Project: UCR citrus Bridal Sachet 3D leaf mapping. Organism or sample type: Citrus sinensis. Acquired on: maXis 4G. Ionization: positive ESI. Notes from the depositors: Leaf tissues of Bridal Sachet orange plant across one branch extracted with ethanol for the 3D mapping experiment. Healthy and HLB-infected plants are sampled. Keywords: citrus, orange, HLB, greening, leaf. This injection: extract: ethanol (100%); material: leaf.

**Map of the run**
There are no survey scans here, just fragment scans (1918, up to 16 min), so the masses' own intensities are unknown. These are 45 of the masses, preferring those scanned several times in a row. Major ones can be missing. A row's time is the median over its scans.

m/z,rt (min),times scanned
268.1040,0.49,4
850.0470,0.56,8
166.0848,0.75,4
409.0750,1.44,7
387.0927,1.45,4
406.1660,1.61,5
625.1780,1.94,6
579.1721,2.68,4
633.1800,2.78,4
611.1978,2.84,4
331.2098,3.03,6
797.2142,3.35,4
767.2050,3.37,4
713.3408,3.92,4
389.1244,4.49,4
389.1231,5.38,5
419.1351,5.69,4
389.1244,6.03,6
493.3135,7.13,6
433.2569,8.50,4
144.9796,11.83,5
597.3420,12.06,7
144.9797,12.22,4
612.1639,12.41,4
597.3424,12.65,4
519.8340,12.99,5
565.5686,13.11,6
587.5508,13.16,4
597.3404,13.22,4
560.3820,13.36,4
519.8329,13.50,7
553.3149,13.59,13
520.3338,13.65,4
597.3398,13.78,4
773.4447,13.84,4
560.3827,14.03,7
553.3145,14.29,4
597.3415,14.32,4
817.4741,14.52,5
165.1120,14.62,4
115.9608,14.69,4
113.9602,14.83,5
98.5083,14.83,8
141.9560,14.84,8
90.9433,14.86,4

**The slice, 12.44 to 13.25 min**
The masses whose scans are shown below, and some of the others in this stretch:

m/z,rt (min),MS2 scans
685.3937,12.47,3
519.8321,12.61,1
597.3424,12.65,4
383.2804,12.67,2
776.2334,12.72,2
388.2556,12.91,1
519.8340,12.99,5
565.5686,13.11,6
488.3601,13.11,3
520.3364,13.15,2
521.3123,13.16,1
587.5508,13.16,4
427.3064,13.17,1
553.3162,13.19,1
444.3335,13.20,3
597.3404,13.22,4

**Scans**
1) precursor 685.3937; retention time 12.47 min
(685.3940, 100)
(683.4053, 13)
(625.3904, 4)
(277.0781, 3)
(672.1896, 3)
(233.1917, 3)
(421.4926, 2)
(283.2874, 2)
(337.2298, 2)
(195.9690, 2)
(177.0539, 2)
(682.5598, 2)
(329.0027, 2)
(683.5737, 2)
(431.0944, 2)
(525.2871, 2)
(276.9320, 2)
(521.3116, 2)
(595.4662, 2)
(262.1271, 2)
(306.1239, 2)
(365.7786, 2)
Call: The ion is C34H62KO11+. This ion alone may not settle the call.

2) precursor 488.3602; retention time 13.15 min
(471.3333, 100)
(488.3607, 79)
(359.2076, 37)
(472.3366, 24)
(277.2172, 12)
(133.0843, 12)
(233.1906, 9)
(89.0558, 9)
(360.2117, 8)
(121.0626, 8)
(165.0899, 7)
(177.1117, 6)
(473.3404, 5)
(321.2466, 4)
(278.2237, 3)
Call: [M+NH4]+ of C26H46O7, probably CC(C)(C)CC(C)(C)c1ccc(OCCOCCOCCOCCOCCOCCO)cc1. Class: Benzene and substituted derivatives.
Peak assignments: m/z 488.3607 C26H50NO7+ (precursor) | m/z 471.3333 C26H47O7+ (loss of NH3) | m/z 359.2076 C18H31O7+ (piece *c1ccc(OCCOCCOCCOCCOCCOCCO)cc1) | m/z 233.1906 C16H25O+ (piece *CCOc1ccc(C(C)(C)CC(C)(C)C)cc1) | m/z 165.0899 C10H13O2+
Candidates for C26H46O7 [M+NH4]+, with the chance of each: CC(C)(C)CC(C)(C)c1ccc(OCCOCCOCCOCCOCCOCCO)cc1 (77%) | something else (23%)

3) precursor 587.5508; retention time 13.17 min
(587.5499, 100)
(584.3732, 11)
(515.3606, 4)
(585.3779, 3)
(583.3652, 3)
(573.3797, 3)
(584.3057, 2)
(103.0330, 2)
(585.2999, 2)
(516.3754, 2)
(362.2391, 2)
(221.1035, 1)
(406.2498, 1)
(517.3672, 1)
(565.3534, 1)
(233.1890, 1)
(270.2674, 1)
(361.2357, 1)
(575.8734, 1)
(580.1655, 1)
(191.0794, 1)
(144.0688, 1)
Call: The ion is C36H72N2NaO2+. This ion alone may not settle the call.

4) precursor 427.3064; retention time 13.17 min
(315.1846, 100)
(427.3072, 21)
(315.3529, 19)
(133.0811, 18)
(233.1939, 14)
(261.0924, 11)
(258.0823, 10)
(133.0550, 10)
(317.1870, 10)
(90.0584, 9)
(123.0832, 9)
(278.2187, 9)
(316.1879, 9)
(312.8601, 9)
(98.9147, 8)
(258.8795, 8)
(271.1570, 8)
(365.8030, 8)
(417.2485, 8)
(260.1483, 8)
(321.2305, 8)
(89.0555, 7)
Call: The ion is C24H43O6+. This ion alone may not settle the call. Much of the strong signal is not assigned to this ion.

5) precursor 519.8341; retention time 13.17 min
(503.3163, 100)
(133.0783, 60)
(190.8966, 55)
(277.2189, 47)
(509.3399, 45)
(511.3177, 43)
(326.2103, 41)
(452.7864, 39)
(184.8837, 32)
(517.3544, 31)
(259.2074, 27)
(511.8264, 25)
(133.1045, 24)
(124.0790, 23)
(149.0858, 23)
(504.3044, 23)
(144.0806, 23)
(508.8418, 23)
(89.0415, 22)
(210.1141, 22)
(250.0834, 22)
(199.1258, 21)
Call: By mass alone: 144.0806 C10H10N+. Formula: undetermined. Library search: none.

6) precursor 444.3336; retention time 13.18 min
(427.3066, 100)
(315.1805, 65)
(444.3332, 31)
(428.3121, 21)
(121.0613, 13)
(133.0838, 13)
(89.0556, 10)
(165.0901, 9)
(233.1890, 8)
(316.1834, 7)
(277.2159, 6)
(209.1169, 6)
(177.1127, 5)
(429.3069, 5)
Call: [M+NH4]+ of C24H42O6, probably CC(C)(C)CC(C)(C)c1ccc(OCCOCCOCCOCCOCCO)cc1. Class: Benzene and substituted derivatives.
Peak assignments: m/z 444.3332 C24H46NO6+ (precursor) | m/z 427.3066 C24H43O6+ (loss of NH3) | m/z 315.1805 C16H27O6+ (piece *c1ccc(OCCOCCOCCOCCOCCO)cc1) | m/z 233.1890 C16H25O+ (piece *CCOc1ccc(C(C)(C)CC(C)(C)C)cc1) | m/z 209.1169 C12H17O3+ | m/z 165.0901 C10H13O2+
Candidates for C24H42O6 [M+NH4]+, with the chance of each: CC(C)(C)CC(C)(C)c1ccc(OCCOCCOCCOCCOCCO)cc1 (75%) | CCCCCC(C)(C)c1ccc(OCCOCCOCCOCCOCCO)cc1 (5%) | something else (20%)

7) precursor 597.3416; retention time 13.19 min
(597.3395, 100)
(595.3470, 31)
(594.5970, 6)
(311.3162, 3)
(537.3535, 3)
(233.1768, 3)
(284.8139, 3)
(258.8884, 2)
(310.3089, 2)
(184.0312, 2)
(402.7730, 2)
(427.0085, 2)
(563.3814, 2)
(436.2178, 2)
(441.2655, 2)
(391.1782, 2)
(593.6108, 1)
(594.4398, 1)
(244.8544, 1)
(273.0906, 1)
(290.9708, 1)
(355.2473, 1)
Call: The ion is C30H54KO9+. This ion alone may not settle the call.

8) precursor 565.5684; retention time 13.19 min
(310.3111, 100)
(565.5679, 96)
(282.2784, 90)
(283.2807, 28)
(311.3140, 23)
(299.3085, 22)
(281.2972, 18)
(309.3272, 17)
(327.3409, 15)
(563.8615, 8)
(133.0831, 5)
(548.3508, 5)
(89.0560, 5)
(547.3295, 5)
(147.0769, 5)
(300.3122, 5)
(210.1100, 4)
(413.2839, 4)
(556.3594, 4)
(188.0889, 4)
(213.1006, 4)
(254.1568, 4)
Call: Likely N-[2-(hexadecanoylamino)ethyl]octadecanamide, CCCCCCCCCCCCCCCCCC(=O)NCCNC(=O)CCCCCCCCCCCCCCC or a close isomer (C36H72N2O2, [M+H]+). Class: Fatty Acyls. This scan alone may not settle the call.
Peak assignments: m/z 565.5679 C36H73N2O2+ (precursor) | m/z 310.3111 C20H40NO+ | m/z 309.3272 C20H41N2+ | m/z 282.2784 C18H36NO+

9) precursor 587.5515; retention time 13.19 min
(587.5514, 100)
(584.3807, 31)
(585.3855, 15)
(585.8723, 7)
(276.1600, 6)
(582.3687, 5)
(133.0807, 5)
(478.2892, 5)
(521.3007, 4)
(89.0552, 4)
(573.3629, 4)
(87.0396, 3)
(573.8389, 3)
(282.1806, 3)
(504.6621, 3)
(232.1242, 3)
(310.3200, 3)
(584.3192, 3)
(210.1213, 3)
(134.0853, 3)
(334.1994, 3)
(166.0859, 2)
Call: Comes out with scan 8, and the two masses fit one molecule, C36H72N2O2, as [M+H]+ there and [M+Na]+ here. That would make the ion C36H72N2NaO2+.

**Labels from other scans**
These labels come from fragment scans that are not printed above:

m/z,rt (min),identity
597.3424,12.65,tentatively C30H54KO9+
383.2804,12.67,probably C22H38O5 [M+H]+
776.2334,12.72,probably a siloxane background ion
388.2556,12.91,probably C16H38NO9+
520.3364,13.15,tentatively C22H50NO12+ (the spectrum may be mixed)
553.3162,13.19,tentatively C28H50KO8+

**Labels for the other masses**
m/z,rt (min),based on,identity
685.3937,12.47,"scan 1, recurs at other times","probably C34H62KO11+ (perhaps background, or a peak's tail)"
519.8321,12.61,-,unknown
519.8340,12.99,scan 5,unknown
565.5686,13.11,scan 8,"likely N-[2-(hexadecanoylamino)ethyl]octadecanamide or an isomer, C36H72N2O2 [M+H]+, usually a lab contaminant"
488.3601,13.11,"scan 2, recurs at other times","likely CC(C)(C)CC(C)(C)c1ccc(OCCOCCOCCOCCOCCOCCO)cc1, C26H46O7 [M+NH4]+, usually a lab contaminant (perhaps background, or a peak's tail)"
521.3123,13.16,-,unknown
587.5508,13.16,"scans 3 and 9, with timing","probably [M+Na]+ of the molecule that gives 565.5686 (likely N-[2-(hexadecanoylamino)ethyl]octadecanamide or an isomer), usually a lab contaminant"
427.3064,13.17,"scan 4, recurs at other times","probably C24H43O6+ (the spectrum may be mixed) (perhaps background, or a peak's tail)"
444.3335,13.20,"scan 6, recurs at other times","likely CC(C)(C)CC(C)(C)c1ccc(OCCOCCOCCOCCOCCO)cc1, C24H42O6 [M+NH4]+, usually a lab contaminant (perhaps background, or a peak's tail)"
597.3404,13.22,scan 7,probably C30H54KO9+

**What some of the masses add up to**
- At 13.11 min, 2 masses probably come from one molecule, likely N-[2-(hexadecanoylamino)ethyl]octadecanamide or an isomer (C36H72N2O2), usually a lab contaminant: 565.5686 [M+H]+ and 587.5508 [M+Na]+.